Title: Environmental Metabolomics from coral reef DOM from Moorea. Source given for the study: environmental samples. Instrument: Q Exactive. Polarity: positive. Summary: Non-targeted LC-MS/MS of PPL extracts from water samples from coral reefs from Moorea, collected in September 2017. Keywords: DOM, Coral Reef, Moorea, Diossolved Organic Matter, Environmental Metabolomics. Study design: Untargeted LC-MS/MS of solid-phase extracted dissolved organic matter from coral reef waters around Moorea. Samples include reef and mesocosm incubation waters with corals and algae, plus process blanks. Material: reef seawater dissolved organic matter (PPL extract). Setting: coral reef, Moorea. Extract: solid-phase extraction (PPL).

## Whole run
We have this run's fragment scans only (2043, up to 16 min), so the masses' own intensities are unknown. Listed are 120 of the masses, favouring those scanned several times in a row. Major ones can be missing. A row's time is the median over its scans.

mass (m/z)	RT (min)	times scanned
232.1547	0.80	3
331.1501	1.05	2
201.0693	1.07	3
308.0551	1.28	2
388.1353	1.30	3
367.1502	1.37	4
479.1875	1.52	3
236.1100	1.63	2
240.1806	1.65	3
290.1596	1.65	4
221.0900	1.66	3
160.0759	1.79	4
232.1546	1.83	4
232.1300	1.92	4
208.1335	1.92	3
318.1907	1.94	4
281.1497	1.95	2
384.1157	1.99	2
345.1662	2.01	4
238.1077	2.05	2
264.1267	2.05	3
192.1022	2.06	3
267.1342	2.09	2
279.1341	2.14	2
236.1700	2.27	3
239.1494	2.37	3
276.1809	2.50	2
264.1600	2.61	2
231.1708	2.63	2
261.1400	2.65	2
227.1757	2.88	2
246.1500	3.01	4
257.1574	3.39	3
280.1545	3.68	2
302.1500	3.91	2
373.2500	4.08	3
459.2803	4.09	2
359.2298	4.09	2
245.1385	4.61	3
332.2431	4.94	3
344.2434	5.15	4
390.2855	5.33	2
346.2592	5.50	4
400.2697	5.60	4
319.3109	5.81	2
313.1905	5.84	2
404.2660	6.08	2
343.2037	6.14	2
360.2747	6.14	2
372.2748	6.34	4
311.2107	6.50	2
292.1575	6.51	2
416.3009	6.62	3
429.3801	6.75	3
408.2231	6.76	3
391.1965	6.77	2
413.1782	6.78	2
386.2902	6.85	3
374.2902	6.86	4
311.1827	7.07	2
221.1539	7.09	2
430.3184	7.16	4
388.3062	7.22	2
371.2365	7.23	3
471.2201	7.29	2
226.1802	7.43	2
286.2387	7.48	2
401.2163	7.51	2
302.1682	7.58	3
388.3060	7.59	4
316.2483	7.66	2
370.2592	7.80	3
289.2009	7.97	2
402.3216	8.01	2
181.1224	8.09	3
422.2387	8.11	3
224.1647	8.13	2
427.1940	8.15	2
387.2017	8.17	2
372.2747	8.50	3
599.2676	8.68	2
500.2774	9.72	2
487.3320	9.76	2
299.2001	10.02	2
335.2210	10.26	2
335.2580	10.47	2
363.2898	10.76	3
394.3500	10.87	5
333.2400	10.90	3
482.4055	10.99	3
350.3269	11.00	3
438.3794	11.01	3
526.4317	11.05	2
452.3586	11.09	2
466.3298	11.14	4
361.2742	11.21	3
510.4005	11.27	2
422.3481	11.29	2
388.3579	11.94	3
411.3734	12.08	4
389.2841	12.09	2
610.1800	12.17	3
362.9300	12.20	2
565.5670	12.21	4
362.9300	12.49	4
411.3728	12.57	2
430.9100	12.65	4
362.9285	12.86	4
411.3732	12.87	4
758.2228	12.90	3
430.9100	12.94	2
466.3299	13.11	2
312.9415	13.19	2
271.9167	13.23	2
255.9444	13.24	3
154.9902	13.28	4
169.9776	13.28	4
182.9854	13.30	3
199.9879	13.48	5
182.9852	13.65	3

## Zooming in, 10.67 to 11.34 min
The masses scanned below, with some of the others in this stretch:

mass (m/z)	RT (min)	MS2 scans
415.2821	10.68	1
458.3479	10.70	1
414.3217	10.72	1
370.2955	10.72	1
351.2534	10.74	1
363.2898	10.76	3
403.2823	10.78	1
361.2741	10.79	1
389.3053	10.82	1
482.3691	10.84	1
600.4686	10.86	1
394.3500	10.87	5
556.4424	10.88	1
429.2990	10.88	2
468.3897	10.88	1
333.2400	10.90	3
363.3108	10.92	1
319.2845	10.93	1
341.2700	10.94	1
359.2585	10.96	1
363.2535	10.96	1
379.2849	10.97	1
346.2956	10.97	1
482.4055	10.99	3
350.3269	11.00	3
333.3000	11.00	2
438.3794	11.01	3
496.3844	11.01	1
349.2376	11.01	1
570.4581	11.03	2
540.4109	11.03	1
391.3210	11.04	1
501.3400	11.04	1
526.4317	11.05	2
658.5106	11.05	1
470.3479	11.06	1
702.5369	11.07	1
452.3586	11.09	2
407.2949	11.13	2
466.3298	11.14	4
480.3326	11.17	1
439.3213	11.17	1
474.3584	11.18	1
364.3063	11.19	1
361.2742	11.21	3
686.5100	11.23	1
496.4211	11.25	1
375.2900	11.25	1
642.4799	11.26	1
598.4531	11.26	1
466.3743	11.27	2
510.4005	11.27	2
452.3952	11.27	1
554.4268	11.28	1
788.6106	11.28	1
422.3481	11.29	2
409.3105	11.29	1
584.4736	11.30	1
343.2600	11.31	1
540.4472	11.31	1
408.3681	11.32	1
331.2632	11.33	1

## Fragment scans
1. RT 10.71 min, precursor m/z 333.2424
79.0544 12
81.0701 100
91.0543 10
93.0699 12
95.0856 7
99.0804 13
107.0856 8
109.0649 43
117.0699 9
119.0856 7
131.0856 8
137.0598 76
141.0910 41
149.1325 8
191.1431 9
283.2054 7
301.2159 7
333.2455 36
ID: The ion is C21H33O3+.
Peaks: 79.0544 = C6H7+; 81.0701 = C6H9+; 91.0543 = C7H7+; 93.0699 = C7H9+; 95.0856 = C7H11+; 99.0804 = C6H11O+; 107.0856 = C8H11+; 109.0649 = C7H9O+; 117.0699 = C9H9+; 119.0856 = C9H11+; 131.0856 = C10H11+; 137.0598 = C8H9O2+; 141.0910 = C8H13O2+; 149.1325 = C11H17+; 191.1431 = C13H19O+; 283.2054 = C20H27O+; 301.2159 = C20H29O2+ (CH4O lost); 333.2455 = C21H33O3+ precursor

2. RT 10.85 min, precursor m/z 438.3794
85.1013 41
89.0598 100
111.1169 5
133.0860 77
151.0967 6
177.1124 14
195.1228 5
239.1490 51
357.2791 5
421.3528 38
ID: Likely formula C23H48O6 ([M+NH4]+, ion C23H52NO6+). Likely class: Organooxygen compounds.
Peaks: 85.1013 = C6H13+; 111.1169 = C8H15+; 151.0967 = C6H15O4+; 195.1228 = C8H19O5+; 239.1490 = C10H23O6+; 421.3528 = C23H49O6+ (NH3 lost)

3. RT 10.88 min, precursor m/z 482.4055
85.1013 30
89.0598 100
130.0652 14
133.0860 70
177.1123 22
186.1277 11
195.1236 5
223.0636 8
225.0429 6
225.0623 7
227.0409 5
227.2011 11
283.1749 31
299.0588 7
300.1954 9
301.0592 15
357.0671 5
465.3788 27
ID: Likely formula C25H52O7 ([M+NH4]+, ion C25H56NO7+). Likely class: Organooxygen compounds.
Peaks: 85.1013 = C6H13+; 186.1277 = C13H16N+; 195.1236 = C8H19O5+; 227.2011 = C14H27O2+; 283.1749 = C12H27O7+; 465.3788 = C25H53O7+ (NH3 lost)

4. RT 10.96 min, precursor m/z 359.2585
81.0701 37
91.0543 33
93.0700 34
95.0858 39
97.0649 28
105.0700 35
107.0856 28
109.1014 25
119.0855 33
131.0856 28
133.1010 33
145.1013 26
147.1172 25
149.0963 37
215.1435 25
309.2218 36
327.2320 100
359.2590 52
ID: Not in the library, but it fragments like Medrysone (CC(=O)C1CCC2C3CC(C)C4=CC(=O)CCC4(C)C3C(O)CC12C) offset by +14.0157 = +CH2. That gives C23H34O3 ([M+H]+). The scaffold is a hypothesis.
Peaks: 81.0701 = C6H9+; 91.0543 = C7H7+; 93.0700 = C7H9+; 95.0858 = C7H11+; 97.0649 = C6H9O+; 105.0700 = C8H9+; 107.0856 = C8H11+; 109.1014 = C8H13+; 119.0855 = C9H11+; 131.0856 = C10H11+; 133.1010 = C10H13+; 145.1013 = C11H13+; 147.1172 = C11H15+; 149.0963 = C10H13O+; 309.2218 = C22H29O+; 327.2320 = C22H31O2+ (CH4O lost); 359.2590 = C23H35O3+ precursor

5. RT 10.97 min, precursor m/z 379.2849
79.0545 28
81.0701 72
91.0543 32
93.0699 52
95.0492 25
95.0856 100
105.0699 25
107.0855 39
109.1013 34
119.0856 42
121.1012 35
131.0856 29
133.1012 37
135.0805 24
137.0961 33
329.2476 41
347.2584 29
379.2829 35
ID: Likely formula C23H38O4 ([M+H]+, ion C23H39O4+).
Peaks: 79.0545 = C6H7+; 81.0701 = C6H9+; 91.0543 = C7H7+; 93.0699 = C7H9+; 95.0492 = C6H7O+; 95.0856 = C7H11+; 105.0699 = C8H9+; 107.0855 = C8H11+; 109.1013 = C8H13+; 119.0856 = C9H11+; 121.1012 = C9H13+; 131.0856 = C10H11+; 133.1012 = C10H13+; 135.0805 = C9H11O+; 137.0961 = C9H13O+; 329.2476 = C22H33O2+; 347.2584 = C22H35O3+ (CH4O lost); 379.2829 = C23H39O4+ precursor

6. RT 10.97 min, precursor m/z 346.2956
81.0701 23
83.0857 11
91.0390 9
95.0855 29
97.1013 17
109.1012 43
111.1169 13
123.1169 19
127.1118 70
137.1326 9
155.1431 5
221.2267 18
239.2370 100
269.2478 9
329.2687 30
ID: Best ion formula, uncertain: C19H40NO4+.
Peaks: 81.0701 = C6H9+; 83.0857 = C6H11+; 91.0390 = C3H7O3+; 95.0855 = C7H11+; 97.1013 = C7H13+; 109.1012 = C8H13+; 111.1169 = C8H15+; 123.1169 = C9H15+; 127.1118 = C8H15O+; 137.1326 = C10H17+; 155.1431 = C10H19O+; 221.2267 = C16H29+; 239.2370 = C16H31O+; 269.2478 = C17H33O2+ (C2H7NO2 lost); 329.2687 = C19H37O4+ (NH3 lost)

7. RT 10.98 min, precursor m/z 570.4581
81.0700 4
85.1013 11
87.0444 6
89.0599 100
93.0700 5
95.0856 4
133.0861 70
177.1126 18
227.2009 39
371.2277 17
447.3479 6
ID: Likely formula C29H60O9 ([M+NH4]+, ion C29H64NO9+). Likely class: Organooxygen compounds.
Peaks: 81.0700 = C6H9+; 85.1013 = C6H13+; 87.0444 = C4H7O2+; 89.0599 = C4H9O2+; 93.0700 = C7H9+; 95.0856 = C7H11+; 133.0861 = C6H13O3+; 177.1126 = C8H17O4+; 227.2009 = C14H27O2+; 371.2277 = C16H35O9+

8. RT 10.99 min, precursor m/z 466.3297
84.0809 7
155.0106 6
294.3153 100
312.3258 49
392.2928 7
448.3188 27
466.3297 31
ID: Likely formula C23H48NO6P ([M+H]+, ion C23H49NO6P+).
Peaks: 84.0809 = C5H10N+; 155.0106 = C3H8O5P+; 294.3153 = C20H40N+; 312.3258 = C20H42NO+; 392.2928 = C20H43NO4P+ (C3H6O2 lost); 448.3188 = C23H47NO5P+ (H2O lost); 466.3297 = C23H49NO6P+ precursor

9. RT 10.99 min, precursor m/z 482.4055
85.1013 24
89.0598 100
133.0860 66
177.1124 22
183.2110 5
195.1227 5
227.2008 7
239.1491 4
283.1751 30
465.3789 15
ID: Likely formula C25H52O7 ([M+NH4]+, ion C25H56NO7+). Likely class: Organooxygen compounds.
Peaks: 85.1013 = C6H13+; 183.2110 = C13H27+; 195.1227 = C8H19O5+; 227.2008 = C14H27O2+; 239.1491 = C10H23O6+; 283.1751 = C12H27O7+; 465.3789 = C25H53O7+ (NH3 lost)

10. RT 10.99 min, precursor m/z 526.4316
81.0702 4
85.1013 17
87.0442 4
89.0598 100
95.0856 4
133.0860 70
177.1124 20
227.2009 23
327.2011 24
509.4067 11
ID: Likely formula C27H56O8 ([M+NH4]+, ion C27H60NO8+). Likely class: Organooxygen compounds.
Structure candidates for C27H56O8 [M+NH4]+, most likely first: CCCCCCCCCCCCCOCCOCCOCCOCCOCCOCCOCCO 0.45; CC(C)CCCCCCCCCCOCCOCCOCCOCCOCCOCCOCCO 0.06; something else 0.49
Peaks: 81.0702 = C6H9+; 85.1013 = C6H13+; 87.0442 = C4H7O2+; 95.0856 = C7H11+; 227.2009 = C14H27O2+; 327.2011 = C14H31O8+; 509.4067 = C27H57O8+ (NH3 lost)

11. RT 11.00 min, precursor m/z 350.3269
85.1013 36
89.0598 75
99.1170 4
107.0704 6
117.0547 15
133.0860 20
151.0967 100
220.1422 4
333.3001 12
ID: Likely formula C19H40O4 ([M+NH4]+, ion C19H44NO4+). Likely class: Organooxygen compounds.
Structure candidates for C19H40O4 [M+NH4]+, most likely first: 2-[2-(2-tridecoxyethoxy)ethoxy]ethanol, CCCCCCCCCCCCCOCCOCCOCCO 0.48; something else 0.52
Peaks: 85.1013 = C6H13+; 99.1170 = C7H15+; 107.0704 = C4H11O3+; 117.0547 = C5H9O3+; 151.0967 = C6H15O4+; 333.3001 = C19H41O4+ (NH3 lost)

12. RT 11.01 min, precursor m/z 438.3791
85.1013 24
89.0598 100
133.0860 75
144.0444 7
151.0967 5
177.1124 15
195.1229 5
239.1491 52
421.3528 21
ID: Likely formula C23H48O6 ([M+NH4]+, ion C23H52NO6+). Likely class: Organooxygen compounds.
Peaks: 85.1013 = C6H13+; 151.0967 = C6H15O4+; 195.1229 = C8H19O5+; 239.1491 = C10H23O6+; 421.3528 = C23H49O6+ (NH3 lost)

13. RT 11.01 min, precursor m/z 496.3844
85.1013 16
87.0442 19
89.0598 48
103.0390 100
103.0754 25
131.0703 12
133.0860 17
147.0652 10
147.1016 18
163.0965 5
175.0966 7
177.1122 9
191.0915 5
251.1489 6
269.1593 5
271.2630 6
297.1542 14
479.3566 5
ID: Likely formula C25H50O8 ([M+NH4]+, ion C25H54NO8+). Likely class: Carboxylic acids and derivatives.
Structure candidates for C25H50O8 [M+NH4]+, most likely first: CCCCCCCCCCCCCOCCOCCOCCOCCOCCOCC(=O)O 0.28; something else 0.72
Peaks: 85.1013 = C6H13+; 87.0442 = C4H7O2+; 89.0598 = C4H9O2+; 103.0390 = C4H7O3+; 103.0754 = C5H11O2+; 131.0703 = C6H11O3+; 133.0860 = C6H13O3+; 147.0652 = C6H11O4+; 147.1016 = C7H15O3+; 163.0965 = C7H15O4+; 175.0966 = C8H15O4+; 177.1122 = C8H17O4+; 191.0915 = C8H15O5+; 251.1489 = C11H23O6+; 269.1593 = C11H25O7+; 271.2630 = C17H35O2+; 297.1542 = C12H25O8+; 479.3566 = C25H51O8+ (NH3 lost)

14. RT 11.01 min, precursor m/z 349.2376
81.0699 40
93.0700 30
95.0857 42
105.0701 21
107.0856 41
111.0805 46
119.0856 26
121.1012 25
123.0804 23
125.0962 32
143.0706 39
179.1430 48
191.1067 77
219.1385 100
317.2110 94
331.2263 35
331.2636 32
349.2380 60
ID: The ion is C21H33O4+.
Peaks: 81.0699 = C6H9+; 93.0700 = C7H9+; 95.0857 = C7H11+; 105.0701 = C8H9+; 107.0856 = C8H11+; 111.0805 = C7H11O+; 119.0856 = C9H11+; 121.1012 = C9H13+; 123.0804 = C8H11O+; 125.0962 = C8H13O+; 143.0706 = C7H11O3+; 179.1430 = C12H19O+; 191.1067 = C12H15O2+; 219.1385 = C14H19O2+; 317.2110 = C20H29O3+ (CH4O lost); 331.2263 = C21H31O3+ (H2O lost); 349.2380 = C21H33O4+ precursor

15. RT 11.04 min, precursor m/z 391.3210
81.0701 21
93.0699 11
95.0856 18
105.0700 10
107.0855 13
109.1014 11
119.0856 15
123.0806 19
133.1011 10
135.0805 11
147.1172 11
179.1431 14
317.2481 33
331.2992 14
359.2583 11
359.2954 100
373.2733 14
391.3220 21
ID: The ion is C25H43O3+.
Peaks: 81.0701 = C6H9+; 93.0699 = C7H9+; 95.0856 = C7H11+; 105.0700 = C8H9+; 107.0855 = C8H11+; 109.1014 = C8H13+; 119.0856 = C9H11+; 123.0806 = C8H11O+; 133.1011 = C10H13+; 135.0805 = C9H11O+; 147.1172 = C11H15+; 179.1431 = C12H19O+; 317.2481 = C21H33O2+ (C4H10O lost); 331.2992 = C23H39O+ (C2H4O2 lost); 359.2954 = C24H39O2+ (CH4O lost); 391.3220 = C25H43O3+ precursor

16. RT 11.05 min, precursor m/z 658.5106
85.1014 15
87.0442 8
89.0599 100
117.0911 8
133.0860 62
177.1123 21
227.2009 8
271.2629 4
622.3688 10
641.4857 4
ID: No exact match. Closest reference: Polidocanol, CCCCCCCCCCCCOCCOCCOCCOCCOCCOCCOCCOCCOCCO ([M+NH4]+ 600.4681), shifted by +58.0419 (+C3H6O). Likely C33H68O11, observed as [M+NH4]+. The formula is firmer than the structure.
Peaks: 85.1014 = C6H13+; 87.0442 = C4H7O2+; 89.0599 = C4H9O2+; 117.0911 = C6H13O2+; 133.0860 = C6H13O3+; 177.1123 = C8H17O4+; 271.2629 = C17H35O2+; 641.4857 = C33H69O11+ (NH3 lost)

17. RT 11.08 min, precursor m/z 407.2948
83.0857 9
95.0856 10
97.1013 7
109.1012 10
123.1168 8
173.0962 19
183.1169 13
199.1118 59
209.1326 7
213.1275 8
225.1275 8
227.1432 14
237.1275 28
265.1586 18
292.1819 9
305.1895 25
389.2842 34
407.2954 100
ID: The ion is C28H39O2+.
Peaks: 83.0857 = C6H11+; 95.0856 = C7H11+; 97.1013 = C7H13+; 109.1012 = C8H13+; 123.1168 = C9H15+; 173.0962 = C12H13O+; 183.1169 = C14H15+; 199.1118 = C14H15O+; 209.1326 = C16H17+; 213.1275 = C15H17O+; 225.1275 = C16H17O+; 227.1432 = C16H19O+; 237.1275 = C17H17O+; 265.1586 = C19H21O+; 292.1819 = C21H24O+•; 305.1895 = C22H25O+; 389.2842 = C28H37O+ (H2O lost); 407.2954 = C28H39O2+ precursor

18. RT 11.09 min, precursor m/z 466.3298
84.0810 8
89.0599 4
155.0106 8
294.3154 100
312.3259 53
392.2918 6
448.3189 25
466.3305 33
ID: Likely formula C23H48NO6P ([M+H]+, ion C23H49NO6P+). Likely class: Glycerophospholipids.
Peaks: 84.0810 = C5H10N+; 155.0106 = C3H8O5P+; 294.3154 = C20H40N+; 312.3259 = C20H42NO+; 392.2918 = C20H43NO4P+ (C3H6O2 lost); 448.3189 = C23H47NO5P+ (H2O lost); 466.3305 = C23H49NO6P+ precursor

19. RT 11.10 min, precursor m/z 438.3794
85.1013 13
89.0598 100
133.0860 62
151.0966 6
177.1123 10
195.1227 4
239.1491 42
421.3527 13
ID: Likely formula C23H48O6 ([M+NH4]+, ion C23H52NO6+). Likely class: Organooxygen compounds.
Peaks: 85.1013 = C6H13+; 151.0966 = C6H15O4+; 195.1227 = C8H19O5+; 239.1491 = C10H23O6+; 421.3527 = C23H49O6+ (NH3 lost)

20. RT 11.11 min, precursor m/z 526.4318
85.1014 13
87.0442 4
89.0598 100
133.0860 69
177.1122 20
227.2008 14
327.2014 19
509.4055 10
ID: Likely formula C27H56O8 ([M+NH4]+, ion C27H60NO8+). Likely class: Organooxygen compounds.
Structure candidates for C27H56O8 [M+NH4]+, most likely first: CCCCCCCCCCCCCOCCOCCOCCOCCOCCOCCOCCO 0.19; CCCCCCCCCCCC(C)OCCOCCOCCOCCOCCOCCOCCO (in silico) 0.10; something else 0.71
Peaks: 85.1014 = C6H13+; 87.0442 = C4H7O2+; 227.2008 = C14H27O2+; 327.2014 = C14H31O8+; 509.4055 = C27H57O8+ (NH3 lost)

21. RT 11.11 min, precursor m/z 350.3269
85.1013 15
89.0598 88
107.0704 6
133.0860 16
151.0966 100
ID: Likely formula C19H40O4 ([M+NH4]+, ion C19H44NO4+). Likely class: Organooxygen compounds.
Structure candidates for C19H40O4 [M+NH4]+, most likely first: 2-[2-(2-tridecoxyethoxy)ethoxy]ethanol, CCCCCCCCCCCCCOCCOCCOCCO 0.50; 2-[2-(2-tridecan-2-yloxyethoxy)ethoxy]ethanol, CCCCCCCCCCCC(C)OCCOCCOCCO 0.09; something else 0.41
Peaks: 85.1013 = C6H13+; 107.0704 = C4H11O3+; 151.0966 = C6H15O4+

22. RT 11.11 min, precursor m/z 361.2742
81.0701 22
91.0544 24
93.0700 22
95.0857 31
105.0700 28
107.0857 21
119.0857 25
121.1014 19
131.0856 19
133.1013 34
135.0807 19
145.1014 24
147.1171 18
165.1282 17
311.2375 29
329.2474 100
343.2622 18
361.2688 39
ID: Likely formula C23H36O3 ([M+H]+, ion C23H37O3+).
Peaks: 81.0701 = C6H9+; 91.0544 = C7H7+; 93.0700 = C7H9+; 95.0857 = C7H11+; 105.0700 = C8H9+; 107.0857 = C8H11+; 119.0857 = C9H11+; 121.1014 = C9H13+; 131.0856 = C10H11+; 133.1013 = C10H13+; 135.0807 = C9H11O+; 145.1014 = C11H13+; 147.1171 = C11H15+; 165.1282 = C11H17O+; 311.2375 = C22H31O+; 329.2474 = C22H33O2+ (CH4O lost); 343.2622 = C23H35O2+ (H2O lost)

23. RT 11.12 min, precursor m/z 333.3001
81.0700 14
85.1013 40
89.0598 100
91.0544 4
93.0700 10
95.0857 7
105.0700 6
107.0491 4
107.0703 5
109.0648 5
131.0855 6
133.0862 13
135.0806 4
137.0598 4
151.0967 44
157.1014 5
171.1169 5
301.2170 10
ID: Appears at about the same time as scan 11, and the two masses fit one molecule, C19H40O4, as [M+NH4]+ there and [M+H]+ here. That would make the ion C19H41O4+.
Structure candidates for C19H40O4 [M+H]+, most likely first: 2-[2-(2-tridecoxyethoxy)ethoxy]ethanol, CCCCCCCCCCCCCOCCOCCOCCO 0.51; something else 0.49
Peaks: 81.0700 = C6H9+; 85.1013 = C6H13+; 91.0544 = C7H7+; 93.0700 = C7H9+; 95.0857 = C7H11+; 105.0700 = C8H9+; 107.0703 = C4H11O3+; 109.0648 = C7H9O+; 151.0967 = C6H15O4+

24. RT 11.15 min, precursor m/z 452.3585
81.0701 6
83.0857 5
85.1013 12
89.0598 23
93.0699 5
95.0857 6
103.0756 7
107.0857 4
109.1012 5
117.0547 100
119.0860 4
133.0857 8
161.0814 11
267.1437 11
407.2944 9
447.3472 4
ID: Likely formula C23H46O7 ([M+NH4]+, ion C23H50NO7+).
Peaks: 81.0701 = C6H9+; 83.0857 = C6H11+; 85.1013 = C6H13+; 89.0598 = C4H9O2+; 93.0699 = C7H9+; 95.0857 = C7H11+; 103.0756 = C5H11O2+; 107.0857 = C8H11+; 109.1012 = C8H13+; 117.0547 = C5H9O3+; 119.0860 = C9H11+; 133.0857 = C6H13O3+; 161.0814 = C7H13O4+; 267.1437 = C11H23O7+

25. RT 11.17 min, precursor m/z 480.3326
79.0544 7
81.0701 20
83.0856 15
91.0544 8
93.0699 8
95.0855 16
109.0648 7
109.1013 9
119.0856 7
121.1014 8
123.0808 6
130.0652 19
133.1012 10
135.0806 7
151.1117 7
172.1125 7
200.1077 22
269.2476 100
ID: The ion is C27H46NO6+.
Peaks: 79.0544 = C6H7+; 81.0701 = C6H9+; 83.0856 = C6H11+; 91.0544 = C7H7+; 93.0699 = C7H9+; 95.0855 = C7H11+; 109.0648 = C7H9O+; 109.1013 = C8H13+; 119.0856 = C9H11+; 121.1014 = C9H13+; 123.0808 = C8H11O+; 130.0652 = C9H8N+; 133.1012 = C10H13+; 135.0806 = C9H11O+; 151.1117 = C10H15O+; 172.1125 = C12H14N+; 200.1077 = C13H14NO+; 269.2476 = C17H33O2+

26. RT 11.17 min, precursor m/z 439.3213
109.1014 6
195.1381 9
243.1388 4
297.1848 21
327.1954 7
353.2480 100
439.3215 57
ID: The ion is C29H43O3+.
Peaks: 109.1014 = C8H13+; 195.1381 = C12H19O2+; 243.1388 = C16H19O2+; 297.1848 = C20H25O2+; 327.1954 = C21H27O3+; 353.2480 = C24H33O2+ (C5H10O lost); 439.3215 = C29H43O3+ precursor

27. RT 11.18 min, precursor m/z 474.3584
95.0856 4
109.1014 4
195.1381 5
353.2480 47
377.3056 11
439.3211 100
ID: Likely formula C29H44O4 ([M+NH4]+, ion C29H48NO4+).
Peaks: 95.0856 = C7H11+; 109.1014 = C8H13+; 195.1381 = C12H19O2+; 377.3056 = C24H41O3+ (C5H7NO lost); 439.3211 = C29H43O3+ (H2O + NH3 lost)

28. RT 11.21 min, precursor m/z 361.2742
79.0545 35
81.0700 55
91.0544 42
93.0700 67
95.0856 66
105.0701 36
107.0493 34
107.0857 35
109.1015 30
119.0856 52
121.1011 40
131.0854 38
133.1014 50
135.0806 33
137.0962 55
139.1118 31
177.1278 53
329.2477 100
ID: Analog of Dihydrotestosterone (CC12CCC3C(CCC4CC(=O)CCC43C)C1CCC2O); mass difference +70.0419, +C4H6O. Likely C23H36O3, observed as [M+H]+. Treat the relationship as a lead only.
Peaks: 79.0545 = C6H7+; 81.0700 = C6H9+; 91.0544 = C7H7+; 93.0700 = C7H9+; 95.0856 = C7H11+; 105.0701 = C8H9+; 107.0857 = C8H11+; 109.1015 = C8H13+; 119.0856 = C9H11+; 121.1011 = C9H13+; 131.0854 = C10H11+; 133.1014 = C10H13+; 135.0806 = C9H11O+; 137.0962 = C9H13O+; 139.1118 = C9H15O+; 177.1278 = C12H17O+

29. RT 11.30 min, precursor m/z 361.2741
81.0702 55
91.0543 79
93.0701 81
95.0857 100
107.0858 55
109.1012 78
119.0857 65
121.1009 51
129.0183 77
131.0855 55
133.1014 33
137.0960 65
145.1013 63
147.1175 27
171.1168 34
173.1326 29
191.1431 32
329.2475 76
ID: The ion is C23H37O3+.
Peaks: 81.0702 = C6H9+; 91.0543 = C7H7+; 93.0701 = C7H9+; 95.0857 = C7H11+; 107.0858 = C8H11+; 109.1012 = C8H13+; 119.0857 = C9H11+; 121.1009 = C9H13+; 131.0855 = C10H11+; 133.1014 = C10H13+; 137.0960 = C9H13O+; 145.1013 = C11H13+; 147.1175 = C11H15+; 171.1168 = C13H15+; 173.1326 = C13H17+; 191.1431 = C13H19O+; 329.2475 = C22H33O2+ (CH4O lost)

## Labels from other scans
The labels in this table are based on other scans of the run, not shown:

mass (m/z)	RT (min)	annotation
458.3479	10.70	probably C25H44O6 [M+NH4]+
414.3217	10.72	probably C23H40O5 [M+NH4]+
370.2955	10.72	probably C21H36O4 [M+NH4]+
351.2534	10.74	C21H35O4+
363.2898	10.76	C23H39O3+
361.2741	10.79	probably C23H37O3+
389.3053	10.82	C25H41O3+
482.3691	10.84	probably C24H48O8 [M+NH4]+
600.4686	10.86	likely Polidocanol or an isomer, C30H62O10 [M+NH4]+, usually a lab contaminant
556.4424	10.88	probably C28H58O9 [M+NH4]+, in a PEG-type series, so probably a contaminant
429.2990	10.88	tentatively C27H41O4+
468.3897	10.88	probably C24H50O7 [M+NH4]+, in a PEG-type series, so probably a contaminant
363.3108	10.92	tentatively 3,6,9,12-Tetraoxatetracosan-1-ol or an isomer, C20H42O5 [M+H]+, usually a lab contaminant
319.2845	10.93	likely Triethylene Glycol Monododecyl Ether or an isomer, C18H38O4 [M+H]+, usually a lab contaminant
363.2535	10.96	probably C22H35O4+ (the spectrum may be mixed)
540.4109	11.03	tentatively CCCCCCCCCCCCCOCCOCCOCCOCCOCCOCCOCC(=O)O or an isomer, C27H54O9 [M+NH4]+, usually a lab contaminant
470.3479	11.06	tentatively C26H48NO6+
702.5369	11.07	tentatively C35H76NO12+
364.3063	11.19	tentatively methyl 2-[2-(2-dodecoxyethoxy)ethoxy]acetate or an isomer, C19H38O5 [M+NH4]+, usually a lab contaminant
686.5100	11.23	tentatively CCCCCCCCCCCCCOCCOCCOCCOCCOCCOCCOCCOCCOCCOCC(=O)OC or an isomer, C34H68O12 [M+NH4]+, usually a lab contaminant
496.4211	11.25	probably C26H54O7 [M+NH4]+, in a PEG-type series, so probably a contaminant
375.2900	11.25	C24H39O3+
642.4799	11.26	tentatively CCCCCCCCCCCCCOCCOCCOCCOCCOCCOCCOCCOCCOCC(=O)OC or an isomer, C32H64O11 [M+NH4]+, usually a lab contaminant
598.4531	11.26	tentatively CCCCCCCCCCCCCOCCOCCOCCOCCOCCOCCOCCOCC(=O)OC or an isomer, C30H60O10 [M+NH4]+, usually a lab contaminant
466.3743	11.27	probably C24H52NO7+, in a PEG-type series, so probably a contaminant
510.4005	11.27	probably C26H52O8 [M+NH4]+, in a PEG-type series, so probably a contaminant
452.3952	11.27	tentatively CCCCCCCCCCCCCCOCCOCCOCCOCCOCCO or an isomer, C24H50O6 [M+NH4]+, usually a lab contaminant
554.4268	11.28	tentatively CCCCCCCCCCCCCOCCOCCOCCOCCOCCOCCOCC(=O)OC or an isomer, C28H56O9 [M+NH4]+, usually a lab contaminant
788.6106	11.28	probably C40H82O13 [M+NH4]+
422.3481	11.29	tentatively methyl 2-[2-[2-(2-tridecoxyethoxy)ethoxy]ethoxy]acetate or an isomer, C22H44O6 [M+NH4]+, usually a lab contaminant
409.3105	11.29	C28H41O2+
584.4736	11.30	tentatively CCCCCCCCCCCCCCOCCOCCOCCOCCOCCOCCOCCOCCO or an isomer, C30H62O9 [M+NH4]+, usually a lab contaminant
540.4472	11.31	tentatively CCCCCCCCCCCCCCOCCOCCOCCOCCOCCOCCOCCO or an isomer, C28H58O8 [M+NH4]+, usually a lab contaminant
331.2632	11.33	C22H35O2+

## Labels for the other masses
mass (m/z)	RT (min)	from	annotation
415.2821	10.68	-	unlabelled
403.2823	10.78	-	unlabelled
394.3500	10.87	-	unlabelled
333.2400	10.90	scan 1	C21H33O3+
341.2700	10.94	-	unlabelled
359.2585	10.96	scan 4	probably C23H34O3 [M+H]+
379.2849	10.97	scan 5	probably C23H38O4 [M+H]+
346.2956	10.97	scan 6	tentatively C19H40NO4+
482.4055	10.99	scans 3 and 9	probably C25H52O7 [M+NH4]+
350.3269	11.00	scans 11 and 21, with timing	probably [M+NH4]+ of the molecule that gives 333.3000 (C19H40O4)
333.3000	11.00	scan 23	probably C19H40O4 [M+H]+
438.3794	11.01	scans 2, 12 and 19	probably C23H48O6 [M+NH4]+
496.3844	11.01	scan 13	probably C25H50O8 [M+NH4]+
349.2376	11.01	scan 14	C21H33O4+
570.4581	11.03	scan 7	probably C29H60O9 [M+NH4]+
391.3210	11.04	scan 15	C25H43O3+
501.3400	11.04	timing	probably [M+Na]+ of the molecule that gives 496.3844 (C25H50O8)
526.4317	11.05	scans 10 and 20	probably C27H56O8 [M+NH4]+
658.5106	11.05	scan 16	probably C33H68O11 [M+NH4]+
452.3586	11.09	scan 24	probably C23H46O7 [M+NH4]+
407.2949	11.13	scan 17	C28H39O2+
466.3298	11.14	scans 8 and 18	probably C23H48NO6P [M+H]+
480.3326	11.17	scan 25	C27H46NO6+
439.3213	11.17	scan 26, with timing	probably [M+H-H2O]+ of the molecule that gives 474.3584 (C29H44O4)
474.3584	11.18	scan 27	probably C29H44O4 [M+NH4]+
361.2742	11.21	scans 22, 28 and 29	probably C23H36O3 [M+H]+
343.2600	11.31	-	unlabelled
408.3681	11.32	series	likely an ethoxylated polymer, in a series 44.026 Da apart in neutral mass

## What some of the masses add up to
- At 11.00 min, 2 masses probably come from one molecule, C19H40O4: 333.3000 [M+H]+ and 350.3269 [M+NH4]+.
- At 11.01 min, 2 masses probably come from one molecule, C25H50O8: 496.3844 [M+NH4]+ and 501.3400 [M+Na]+.
- At 11.18 min, 2 masses probably come from one molecule, C29H44O4: 474.3584 [M+NH4]+ and 439.3213 [M+H-H2O]+.